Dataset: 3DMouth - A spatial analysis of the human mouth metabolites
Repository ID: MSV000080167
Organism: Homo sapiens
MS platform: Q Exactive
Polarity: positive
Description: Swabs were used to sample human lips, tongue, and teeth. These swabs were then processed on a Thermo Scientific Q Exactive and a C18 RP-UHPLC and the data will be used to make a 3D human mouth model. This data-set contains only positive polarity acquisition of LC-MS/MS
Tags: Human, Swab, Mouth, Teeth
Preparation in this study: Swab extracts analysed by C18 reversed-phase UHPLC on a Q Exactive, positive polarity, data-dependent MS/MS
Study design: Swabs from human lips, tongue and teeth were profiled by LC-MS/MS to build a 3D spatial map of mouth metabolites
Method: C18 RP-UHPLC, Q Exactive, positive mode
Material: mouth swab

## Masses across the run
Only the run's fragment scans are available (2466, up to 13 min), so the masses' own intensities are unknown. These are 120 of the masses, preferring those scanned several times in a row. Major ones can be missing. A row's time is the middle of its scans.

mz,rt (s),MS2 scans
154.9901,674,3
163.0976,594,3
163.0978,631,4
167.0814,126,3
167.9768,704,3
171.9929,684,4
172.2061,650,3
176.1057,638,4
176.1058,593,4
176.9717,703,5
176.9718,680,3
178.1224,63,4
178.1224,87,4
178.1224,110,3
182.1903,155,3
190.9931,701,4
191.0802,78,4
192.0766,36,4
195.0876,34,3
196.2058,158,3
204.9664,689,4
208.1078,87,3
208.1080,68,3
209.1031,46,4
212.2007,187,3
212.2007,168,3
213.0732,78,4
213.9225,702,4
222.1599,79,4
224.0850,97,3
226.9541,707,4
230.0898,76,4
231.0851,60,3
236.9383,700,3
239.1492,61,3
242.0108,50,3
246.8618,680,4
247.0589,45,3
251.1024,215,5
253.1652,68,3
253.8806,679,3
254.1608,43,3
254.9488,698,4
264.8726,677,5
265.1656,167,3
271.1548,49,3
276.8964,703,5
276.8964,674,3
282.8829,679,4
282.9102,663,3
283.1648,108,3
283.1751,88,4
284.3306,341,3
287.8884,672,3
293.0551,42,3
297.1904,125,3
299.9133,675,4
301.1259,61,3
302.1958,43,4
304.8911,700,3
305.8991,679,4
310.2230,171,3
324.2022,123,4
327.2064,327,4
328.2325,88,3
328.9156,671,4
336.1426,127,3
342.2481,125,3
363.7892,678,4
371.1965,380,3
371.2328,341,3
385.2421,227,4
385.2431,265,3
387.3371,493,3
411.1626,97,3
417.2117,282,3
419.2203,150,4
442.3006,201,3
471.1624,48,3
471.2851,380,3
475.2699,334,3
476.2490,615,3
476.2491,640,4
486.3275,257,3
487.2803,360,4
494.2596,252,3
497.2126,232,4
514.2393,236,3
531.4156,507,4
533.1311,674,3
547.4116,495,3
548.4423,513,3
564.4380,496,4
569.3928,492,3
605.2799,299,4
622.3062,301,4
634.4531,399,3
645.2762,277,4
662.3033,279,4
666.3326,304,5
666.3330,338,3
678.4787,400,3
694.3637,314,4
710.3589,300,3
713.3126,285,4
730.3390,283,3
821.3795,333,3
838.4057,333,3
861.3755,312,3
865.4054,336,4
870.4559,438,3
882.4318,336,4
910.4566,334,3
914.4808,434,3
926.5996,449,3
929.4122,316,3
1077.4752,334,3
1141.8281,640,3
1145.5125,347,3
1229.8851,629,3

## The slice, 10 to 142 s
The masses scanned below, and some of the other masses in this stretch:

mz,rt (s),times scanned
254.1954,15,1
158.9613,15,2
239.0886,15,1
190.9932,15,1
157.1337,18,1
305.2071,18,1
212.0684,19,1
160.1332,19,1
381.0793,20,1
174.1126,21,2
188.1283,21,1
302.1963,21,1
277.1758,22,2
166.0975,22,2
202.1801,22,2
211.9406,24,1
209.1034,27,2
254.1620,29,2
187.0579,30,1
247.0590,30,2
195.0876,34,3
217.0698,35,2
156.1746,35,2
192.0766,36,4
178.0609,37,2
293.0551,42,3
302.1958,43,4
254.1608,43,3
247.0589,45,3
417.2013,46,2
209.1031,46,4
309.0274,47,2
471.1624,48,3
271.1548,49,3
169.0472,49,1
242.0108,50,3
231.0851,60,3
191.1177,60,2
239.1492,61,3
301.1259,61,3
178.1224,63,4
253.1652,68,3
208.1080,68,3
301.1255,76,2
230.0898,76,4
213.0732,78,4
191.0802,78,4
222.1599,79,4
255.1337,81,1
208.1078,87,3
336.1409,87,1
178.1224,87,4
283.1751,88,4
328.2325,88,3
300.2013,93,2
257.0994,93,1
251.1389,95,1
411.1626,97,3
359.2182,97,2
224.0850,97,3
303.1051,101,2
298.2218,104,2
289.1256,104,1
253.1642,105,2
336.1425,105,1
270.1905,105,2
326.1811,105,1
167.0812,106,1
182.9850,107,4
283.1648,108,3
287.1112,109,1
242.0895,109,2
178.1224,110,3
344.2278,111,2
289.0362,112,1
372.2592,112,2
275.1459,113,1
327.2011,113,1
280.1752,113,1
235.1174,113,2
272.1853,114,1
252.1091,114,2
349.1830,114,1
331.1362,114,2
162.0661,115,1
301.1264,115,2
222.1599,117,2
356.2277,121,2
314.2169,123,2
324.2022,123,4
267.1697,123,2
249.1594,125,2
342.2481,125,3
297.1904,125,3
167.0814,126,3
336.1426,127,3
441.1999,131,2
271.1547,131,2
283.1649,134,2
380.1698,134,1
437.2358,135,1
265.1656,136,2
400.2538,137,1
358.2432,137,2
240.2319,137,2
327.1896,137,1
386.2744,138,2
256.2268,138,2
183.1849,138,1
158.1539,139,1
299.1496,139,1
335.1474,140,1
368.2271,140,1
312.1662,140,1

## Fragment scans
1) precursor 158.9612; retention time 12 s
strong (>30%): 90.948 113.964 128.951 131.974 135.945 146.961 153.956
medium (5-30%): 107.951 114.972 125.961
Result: Reads as inorganic or metal-containing ion. (p = 0.80)

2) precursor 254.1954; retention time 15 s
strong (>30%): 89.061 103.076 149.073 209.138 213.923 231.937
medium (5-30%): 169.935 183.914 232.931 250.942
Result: Best ion formula, uncertain: C11H28NO5+. Much of the strong signal is not assigned to this ion.

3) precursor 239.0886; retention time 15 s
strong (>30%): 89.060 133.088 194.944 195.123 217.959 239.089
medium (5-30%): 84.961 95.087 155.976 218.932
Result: [M+Na]+ of C10H16O5; best candidate, uncertain: Lactone G (AA-DEG), O=C1CCCCC(=O)OCCOCCO1. Another ion of the same compound would help confirm this. (p = 0.58).
Fragment ions: 89.060 C4H9O2+; 95.087 C7H11+; 239.089 precursor

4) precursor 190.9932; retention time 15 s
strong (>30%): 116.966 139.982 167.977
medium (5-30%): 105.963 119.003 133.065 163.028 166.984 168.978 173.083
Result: Reads as inorganic or metal-containing ion. (p = 0.80)

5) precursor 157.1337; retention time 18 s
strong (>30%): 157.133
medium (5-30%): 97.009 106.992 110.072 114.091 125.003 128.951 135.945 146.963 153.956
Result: Best ion formula, uncertain: C8H17N2O+.

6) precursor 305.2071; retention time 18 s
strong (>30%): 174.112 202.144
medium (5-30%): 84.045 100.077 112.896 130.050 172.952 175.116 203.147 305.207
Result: Best ion formula, uncertain: C14H29N2O5+. (p = 0.55).
Fragment ions: 84.045 C4H6NO+; 100.077 C5H10NO+; 130.050 C5H8NO3+; 174.112 C8H16NO3+; 202.144 C10H20NO3+; 305.207 precursor

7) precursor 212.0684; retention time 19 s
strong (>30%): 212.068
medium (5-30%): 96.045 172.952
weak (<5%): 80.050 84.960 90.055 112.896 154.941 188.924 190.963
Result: Best ion formula, uncertain: C8H15KNO3+. Another ion of the same compound would help confirm this.

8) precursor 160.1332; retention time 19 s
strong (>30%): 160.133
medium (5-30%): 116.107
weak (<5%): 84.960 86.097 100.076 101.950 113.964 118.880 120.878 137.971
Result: The ion is C8H18NO2+.

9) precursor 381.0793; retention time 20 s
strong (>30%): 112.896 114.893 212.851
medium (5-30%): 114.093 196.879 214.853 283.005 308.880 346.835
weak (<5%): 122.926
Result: Reads as inorganic or metal-containing ion. (p = 0.80)

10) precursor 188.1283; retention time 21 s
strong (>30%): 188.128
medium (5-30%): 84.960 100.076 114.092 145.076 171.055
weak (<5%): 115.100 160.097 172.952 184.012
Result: Best ion formula, uncertain: C9H18NO3+.

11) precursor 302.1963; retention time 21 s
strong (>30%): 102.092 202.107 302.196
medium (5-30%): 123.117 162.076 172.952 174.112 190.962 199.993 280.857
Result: Ion C15H28NO5+, likely [M+H]+ of C15H27NO5; structure open. (p = 0.81).
Fragment ions: 102.092 C5H12NO+; 123.117 C9H15+; 162.076 C6H12NO4+; 174.112 C8H16NO3+; 202.107 C9H16NO4+; 302.196 precursor

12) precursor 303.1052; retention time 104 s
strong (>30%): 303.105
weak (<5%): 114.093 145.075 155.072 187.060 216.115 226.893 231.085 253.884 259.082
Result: Best ion formula, uncertain: C11H20NaO8+. This scan alone may not settle the call.

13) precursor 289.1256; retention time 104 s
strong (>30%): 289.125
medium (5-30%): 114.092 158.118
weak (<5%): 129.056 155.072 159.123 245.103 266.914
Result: The ion is C11H22NaO7+. Another ion of the same compound would help confirm this.

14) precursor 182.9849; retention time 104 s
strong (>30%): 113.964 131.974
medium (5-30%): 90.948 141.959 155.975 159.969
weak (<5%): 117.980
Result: Reads as inorganic or metal-containing ion. (p = 0.80)

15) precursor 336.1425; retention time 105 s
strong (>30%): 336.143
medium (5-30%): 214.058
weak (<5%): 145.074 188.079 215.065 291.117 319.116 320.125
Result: Ion C16H19N5NaO2+, likely [M+Na]+ of C16H19N5O2; structure open. (p = 0.82).
Fragment ions: 188.079 C8H11N3NaO+; 214.058 C9H9N3NaO2+; 319.116 C16H16N4NaO2+ loss of NH3; 336.143 precursor

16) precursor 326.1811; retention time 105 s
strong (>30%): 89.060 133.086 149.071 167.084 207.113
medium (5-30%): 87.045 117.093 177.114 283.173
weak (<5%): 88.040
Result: Ion C13H28NO8+, likely [M+H]+ of C13H27NO8; structure open. (p = 0.86).
Structure candidates for C13H27NO8 [M+H]+, most likely first: NC(=O)OCCOCCOCCOCCOCCOCCO: 0.47; none of these: 0.53
Fragment ions: 87.045 C4H7O2+; 88.040 C3H6NO2+; 89.060 C4H9O2+; 117.093 C6H13O2+; 177.114 C8H17O4+

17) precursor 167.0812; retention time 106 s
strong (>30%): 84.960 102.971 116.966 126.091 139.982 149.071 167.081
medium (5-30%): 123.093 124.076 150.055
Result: Ion C8H11N2O2+, likely [M+H]+ of C8H10N2O2; structure open. Much of the strong signal is not assigned to this ion.

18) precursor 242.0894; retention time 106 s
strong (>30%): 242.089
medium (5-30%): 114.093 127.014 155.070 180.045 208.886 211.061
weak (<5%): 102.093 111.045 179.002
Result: The ion is C11H13N3NaO2+. Another ion of the same compound would help confirm this.

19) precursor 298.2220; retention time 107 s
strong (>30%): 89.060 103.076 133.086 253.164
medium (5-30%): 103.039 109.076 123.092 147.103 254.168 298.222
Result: Best ion formula, uncertain: C13H32NO6+. (p = 0.57).
Fragment ions: 89.060 C4H9O2+; 103.039 C4H7O3+; 103.076 C5H11O2+; 147.103 C7H15O3+; 253.164 C11H25O6+ loss of C2H7N; 298.222 precursor

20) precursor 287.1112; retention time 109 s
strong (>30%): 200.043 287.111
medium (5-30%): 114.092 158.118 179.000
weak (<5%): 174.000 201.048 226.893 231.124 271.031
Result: Ion C12H16N4NaO3+, likely [M+Na]+ of C12H16N4O3; structure open. Another ion of the same compound would help confirm this. (p = 0.81).
Fragment ions: 114.092 C6H12NO+; 200.043 C8H7N3NaO2+ loss of C4H9NO; 287.111 precursor

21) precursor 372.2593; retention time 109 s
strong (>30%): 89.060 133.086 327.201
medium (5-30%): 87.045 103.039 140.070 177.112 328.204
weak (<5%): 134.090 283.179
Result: Best ion formula, uncertain: C16H38NO8+. (p = 0.87). Class: Organooxygen compounds.
Fragment ions: 87.045 C4H7O2+; 89.060 C4H9O2+; 103.039 C4H7O3+; 177.112 C8H17O4+; 327.201 C14H31O8+ loss of C2H7N

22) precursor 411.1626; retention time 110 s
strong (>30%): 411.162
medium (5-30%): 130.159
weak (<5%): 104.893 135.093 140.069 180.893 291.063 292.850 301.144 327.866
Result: Best ion formula, uncertain: C16H23N6O7+. This scan alone may not settle the call.

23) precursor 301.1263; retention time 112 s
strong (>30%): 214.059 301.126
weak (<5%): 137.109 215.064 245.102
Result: Ion C13H18N4NaO3+, likely [M+Na]+ of C13H18N4O3; structure open. Another ion of the same compound would help confirm this. (p = 0.73).
Fragment ions: 214.059 C9H9N3NaO2+ loss of C4H9NO; 301.126 precursor

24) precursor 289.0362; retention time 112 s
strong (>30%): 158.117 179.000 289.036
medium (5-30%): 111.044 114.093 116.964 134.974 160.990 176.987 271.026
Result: Losses from the precursor: H2O to 271.026.

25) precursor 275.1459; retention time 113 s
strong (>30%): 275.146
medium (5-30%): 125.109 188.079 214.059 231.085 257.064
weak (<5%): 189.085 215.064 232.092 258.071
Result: The ion is C11H24NaO6+. Another ion of the same compound would help confirm this.

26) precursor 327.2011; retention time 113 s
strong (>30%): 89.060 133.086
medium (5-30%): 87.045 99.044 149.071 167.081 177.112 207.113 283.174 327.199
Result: heptaethylene glycol, OCCOCCOCCOCCOCCOCCOCCO; C14H30O8, [M+H]+. No standard was run. (p = 0.95). Class: Organooxygen compounds.
Structure candidates for C14H30O8 [M+H]+, most likely first: heptaethylene glycol, OCCOCCOCCOCCOCCOCCOCCO: 0.95; none of these: 0.05
Fragment ions: 87.045 C4H7O2+; 89.060 C4H9O2+ (piece *CCOCCO); 99.044 C5H7O2+; 177.112 C8H17O4+ (piece *CCOCCOCCOCCO); 327.199 precursor

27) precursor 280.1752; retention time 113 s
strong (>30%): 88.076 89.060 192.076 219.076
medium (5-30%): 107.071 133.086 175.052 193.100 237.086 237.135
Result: Best ion formula, uncertain: C12H26NO6+. This scan alone may not settle the call. (p = 0.74).
Fragment ions: 89.060 C4H9O2+; 107.071 C4H11O3+; 237.135 C10H21O6+ loss of C2H5N

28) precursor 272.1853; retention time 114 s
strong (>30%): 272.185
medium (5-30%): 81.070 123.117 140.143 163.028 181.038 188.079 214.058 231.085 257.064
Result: Best ion formula, uncertain: C14H26NO4+. This scan alone may not settle the call.

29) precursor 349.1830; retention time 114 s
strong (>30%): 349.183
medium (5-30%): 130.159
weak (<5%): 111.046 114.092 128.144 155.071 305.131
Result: Comes out with scan 26, and together they fit one molecule, C14H30O8, as [M+H]+ there and [M+Na]+ here. The ion is then C14H30NaO8+.

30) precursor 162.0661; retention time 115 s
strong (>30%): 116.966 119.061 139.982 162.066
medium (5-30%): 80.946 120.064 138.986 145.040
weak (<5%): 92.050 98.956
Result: Ion C8H8N3O+, likely [M+H]+ of C8H7N3O; structure open.

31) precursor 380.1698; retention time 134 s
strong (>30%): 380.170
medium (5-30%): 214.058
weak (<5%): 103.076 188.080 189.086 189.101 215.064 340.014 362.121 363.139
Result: Ion C18H23N5NaO3+, likely [M+Na]+ of C18H23N5O3; structure open. Another ion of the same compound would help confirm this. (p = 0.75).
Fragment ions: 103.076 C5H11O2+; 189.101 C9H14N2NaO+; 214.058 C9H9N3NaO2+; 380.170 precursor

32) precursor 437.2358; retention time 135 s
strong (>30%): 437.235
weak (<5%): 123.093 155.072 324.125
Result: The ion is C18H38NaO10+. Another ion of the same compound would help confirm this.

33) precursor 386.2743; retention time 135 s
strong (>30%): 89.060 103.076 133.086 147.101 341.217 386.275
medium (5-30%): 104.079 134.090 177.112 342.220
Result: Best ion formula, uncertain: C17H40NO8+. (p = 0.59).
Fragment ions: 89.060 C4H9O2+; 103.076 C5H11O2+; 147.101 C7H15O3+; 177.112 C8H17O4+; 341.217 C15H33O8+ loss of C2H7N; 386.275 precursor

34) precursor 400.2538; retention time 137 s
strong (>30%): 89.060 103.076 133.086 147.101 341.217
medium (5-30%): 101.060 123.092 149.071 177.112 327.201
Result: Ion C17H38NO9+, likely [M+NH4]+ of C17H34O9; structure open. This scan alone may not settle the call. (p = 0.76).
Fragment ions: 89.060 C4H9O2+; 101.060 C5H9O2+; 103.076 C5H11O2+; 147.101 C7H15O3+; 177.112 C8H17O4+; 327.201 C14H31O8+ loss of C3H7NO; 341.217 C15H33O8+ loss of C2H5NO

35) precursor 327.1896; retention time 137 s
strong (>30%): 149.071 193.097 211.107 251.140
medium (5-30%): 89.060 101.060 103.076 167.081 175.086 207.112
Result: Fragments with one fitting formula: 89.060 C4H9O2+. Tentative formulas, best first: C16H27N2O5+, score 0.11.

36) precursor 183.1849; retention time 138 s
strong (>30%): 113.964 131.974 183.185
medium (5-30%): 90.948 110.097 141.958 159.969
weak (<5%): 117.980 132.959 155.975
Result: Best ion formula, uncertain: C11H23N2+. This scan alone may not settle the call.

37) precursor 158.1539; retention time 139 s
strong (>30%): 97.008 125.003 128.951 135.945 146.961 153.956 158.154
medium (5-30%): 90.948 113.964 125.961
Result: Ion C9H20NO+, likely [M+H]+ of C9H19NO; structure open. Much of the strong signal is not assigned to this ion.

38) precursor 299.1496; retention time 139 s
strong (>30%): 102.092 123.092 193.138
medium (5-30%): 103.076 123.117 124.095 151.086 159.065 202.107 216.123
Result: Losses from the precursor: C6H8O6 to 123.117.

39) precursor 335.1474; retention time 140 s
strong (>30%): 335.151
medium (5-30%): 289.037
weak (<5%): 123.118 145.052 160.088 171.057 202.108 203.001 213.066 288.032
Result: Best ion formula, uncertain: C13H28KO7+. Another ion of the same compound would help confirm this.

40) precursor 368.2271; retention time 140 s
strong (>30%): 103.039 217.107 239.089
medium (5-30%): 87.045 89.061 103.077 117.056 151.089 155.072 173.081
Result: Fragments with one fitting formula: 103.077 C5H11O2+, 103.039 C4H7O3+, 89.061 C4H9O2+, 87.045 C4H7O2+.

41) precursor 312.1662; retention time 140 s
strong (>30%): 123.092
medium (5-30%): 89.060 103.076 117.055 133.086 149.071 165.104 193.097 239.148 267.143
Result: Best ion formula, uncertain: C12H26NO8+. Another ion of the same compound would help confirm this. Much of the strong signal is not assigned to this ion.

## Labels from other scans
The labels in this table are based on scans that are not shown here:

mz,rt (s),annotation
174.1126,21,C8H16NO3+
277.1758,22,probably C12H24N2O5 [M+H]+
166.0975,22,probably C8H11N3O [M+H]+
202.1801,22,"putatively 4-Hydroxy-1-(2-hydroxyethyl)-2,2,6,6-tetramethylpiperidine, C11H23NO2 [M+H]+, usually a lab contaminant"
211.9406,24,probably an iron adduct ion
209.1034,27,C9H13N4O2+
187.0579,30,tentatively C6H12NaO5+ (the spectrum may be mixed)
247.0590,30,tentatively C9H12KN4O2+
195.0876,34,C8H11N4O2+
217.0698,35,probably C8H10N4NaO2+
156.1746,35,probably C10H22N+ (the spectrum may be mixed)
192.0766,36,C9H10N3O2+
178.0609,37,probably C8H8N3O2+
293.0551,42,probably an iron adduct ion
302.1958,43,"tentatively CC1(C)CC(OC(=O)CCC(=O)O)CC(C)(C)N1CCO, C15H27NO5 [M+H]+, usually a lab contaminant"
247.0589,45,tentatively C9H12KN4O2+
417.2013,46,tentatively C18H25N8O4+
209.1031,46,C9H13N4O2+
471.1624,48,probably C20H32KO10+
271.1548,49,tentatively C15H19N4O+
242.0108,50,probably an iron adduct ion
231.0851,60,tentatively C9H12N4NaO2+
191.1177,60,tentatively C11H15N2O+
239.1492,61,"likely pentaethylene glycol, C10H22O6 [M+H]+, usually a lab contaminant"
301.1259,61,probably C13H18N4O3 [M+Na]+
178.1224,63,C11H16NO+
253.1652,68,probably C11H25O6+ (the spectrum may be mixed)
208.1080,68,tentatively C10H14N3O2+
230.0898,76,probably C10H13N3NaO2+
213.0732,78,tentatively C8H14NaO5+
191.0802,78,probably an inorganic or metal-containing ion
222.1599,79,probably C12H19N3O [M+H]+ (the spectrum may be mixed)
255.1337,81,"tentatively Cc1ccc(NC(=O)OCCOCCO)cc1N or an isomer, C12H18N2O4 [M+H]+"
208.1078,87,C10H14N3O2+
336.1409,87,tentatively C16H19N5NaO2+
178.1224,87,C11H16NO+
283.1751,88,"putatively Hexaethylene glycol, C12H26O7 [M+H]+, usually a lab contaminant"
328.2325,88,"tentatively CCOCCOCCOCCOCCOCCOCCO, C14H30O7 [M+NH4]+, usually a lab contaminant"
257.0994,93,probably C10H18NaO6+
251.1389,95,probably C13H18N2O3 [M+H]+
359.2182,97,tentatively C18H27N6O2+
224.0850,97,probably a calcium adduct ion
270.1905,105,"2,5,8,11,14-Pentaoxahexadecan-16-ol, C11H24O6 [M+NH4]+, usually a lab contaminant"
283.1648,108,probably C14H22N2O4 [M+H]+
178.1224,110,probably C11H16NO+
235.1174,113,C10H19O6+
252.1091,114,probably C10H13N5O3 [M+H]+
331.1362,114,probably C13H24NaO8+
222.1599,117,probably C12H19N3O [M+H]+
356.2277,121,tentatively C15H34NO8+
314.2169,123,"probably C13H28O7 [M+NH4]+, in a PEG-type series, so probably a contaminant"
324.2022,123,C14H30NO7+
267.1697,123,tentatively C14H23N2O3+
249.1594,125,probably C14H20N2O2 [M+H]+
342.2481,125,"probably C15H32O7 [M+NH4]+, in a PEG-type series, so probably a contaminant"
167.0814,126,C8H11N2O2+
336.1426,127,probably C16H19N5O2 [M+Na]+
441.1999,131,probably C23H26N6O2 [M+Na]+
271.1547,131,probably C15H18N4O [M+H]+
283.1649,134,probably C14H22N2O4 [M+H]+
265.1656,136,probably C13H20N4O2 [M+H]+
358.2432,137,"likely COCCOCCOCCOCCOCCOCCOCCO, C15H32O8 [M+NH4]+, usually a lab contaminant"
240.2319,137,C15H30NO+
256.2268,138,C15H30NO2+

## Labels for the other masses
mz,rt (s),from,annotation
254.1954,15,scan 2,tentatively C11H28NO5+ (the spectrum may be mixed)
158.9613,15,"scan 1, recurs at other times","probably an inorganic or metal-containing ion (perhaps background, or a peak's tail)"
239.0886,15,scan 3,"tentatively Lactone G (AA-DEG), C10H16O5 [M+Na]+, usually a lab contaminant"
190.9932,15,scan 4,probably an inorganic or metal-containing ion
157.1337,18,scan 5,tentatively C8H17N2O+
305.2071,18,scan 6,tentatively C14H29N2O5+
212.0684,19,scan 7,tentatively C8H15KNO3+
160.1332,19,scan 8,probably C8H18NO2+
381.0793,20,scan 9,probably an inorganic or metal-containing ion
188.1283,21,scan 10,tentatively C9H18NO3+
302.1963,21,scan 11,probably C15H27NO5 [M+H]+
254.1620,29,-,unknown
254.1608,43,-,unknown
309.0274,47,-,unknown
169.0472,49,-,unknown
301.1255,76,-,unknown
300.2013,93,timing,"probably [M+NH4]+ of the molecule that gives 283.1751 (putatively Hexaethylene glycol), usually a lab contaminant"
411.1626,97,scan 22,tentatively C16H23N6O7+
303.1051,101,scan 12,tentatively C11H20NaO8+
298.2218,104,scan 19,"tentatively C13H32NO6+, in a PEG-type series, so probably a contaminant"
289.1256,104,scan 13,probably C11H22NaO7+
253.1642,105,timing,"probably [M+H]+ of the molecule that gives 270.1905 (2,5,8,11,14-Pentaoxahexadecan-16-ol), usually a lab contaminant"
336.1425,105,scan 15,probably C16H19N5O2 [M+Na]+
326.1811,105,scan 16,probably C13H27NO8 [M+H]+
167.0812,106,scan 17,probably C8H10N2O2 [M+H]+ (the spectrum may be mixed)
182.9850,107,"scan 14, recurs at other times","probably an inorganic or metal-containing ion (perhaps background, or a peak's tail)"
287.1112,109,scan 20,probably C12H16N4O3 [M+Na]+
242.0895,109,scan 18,probably C11H13N3NaO2+
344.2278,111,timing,"probably [M+NH4]+ of the molecule that gives 327.2011 (heptaethylene glycol), usually a lab contaminant"
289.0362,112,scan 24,unknown
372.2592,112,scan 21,tentatively C16H38NO8+
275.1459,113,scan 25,probably C11H24NaO6+
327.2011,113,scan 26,"heptaethylene glycol, C14H30O8 [M+H]+, usually a lab contaminant"
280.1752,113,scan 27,tentatively C12H26NO6+
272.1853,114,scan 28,tentatively C14H26NO4+
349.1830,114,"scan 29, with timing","probably [M+Na]+ of the molecule that gives 327.2011 (heptaethylene glycol), usually a lab contaminant"
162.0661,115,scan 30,probably C8H7N3O [M+H]+
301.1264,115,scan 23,probably C13H18N4O3 [M+Na]+
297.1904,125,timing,"probably [M+H]+ of the molecule that gives 314.2169 (C13H28O7), in a PEG-type series, so probably a contaminant"
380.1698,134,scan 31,probably C18H23N5O3 [M+Na]+
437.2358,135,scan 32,probably C18H38NaO10+
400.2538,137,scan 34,probably C17H34O9 [M+NH4]+
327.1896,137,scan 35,unknown
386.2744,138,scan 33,"tentatively C17H40NO8+, in a PEG-type series, so probably a contaminant"
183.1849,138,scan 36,tentatively C11H23N2+
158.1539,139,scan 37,probably C9H19NO [M+H]+ (the spectrum may be mixed)
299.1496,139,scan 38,unknown
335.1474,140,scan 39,tentatively C13H28KO7+
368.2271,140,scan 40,unknown
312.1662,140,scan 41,tentatively C12H26NO8+ (the spectrum may be mixed)

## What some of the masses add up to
- At 88 s, 2 masses probably come from one molecule, putatively Hexaethylene glycol (C12H26O7), usually a lab contaminant: 283.1751 [M+H]+ and 300.2013 [M+NH4]+.
- At 105 s, 2 masses probably come from one molecule, 2,5,8,11,14-Pentaoxahexadecan-16-ol (C11H24O6), usually a lab contaminant: 270.1905 [M+NH4]+ and 253.1642 [M+H]+.
- At 113 s, 3 masses probably come from one molecule, heptaethylene glycol (C14H30O8), usually a lab contaminant: 327.2011 [M+H]+, 349.1830 [M+Na]+ and 344.2278 [M+NH4]+.
- At 123 s, 2 masses probably come from one molecule, C13H28O7, in a PEG-type series, so probably a contaminant: 314.2169 [M+NH4]+ and 297.1904 [M+H]+.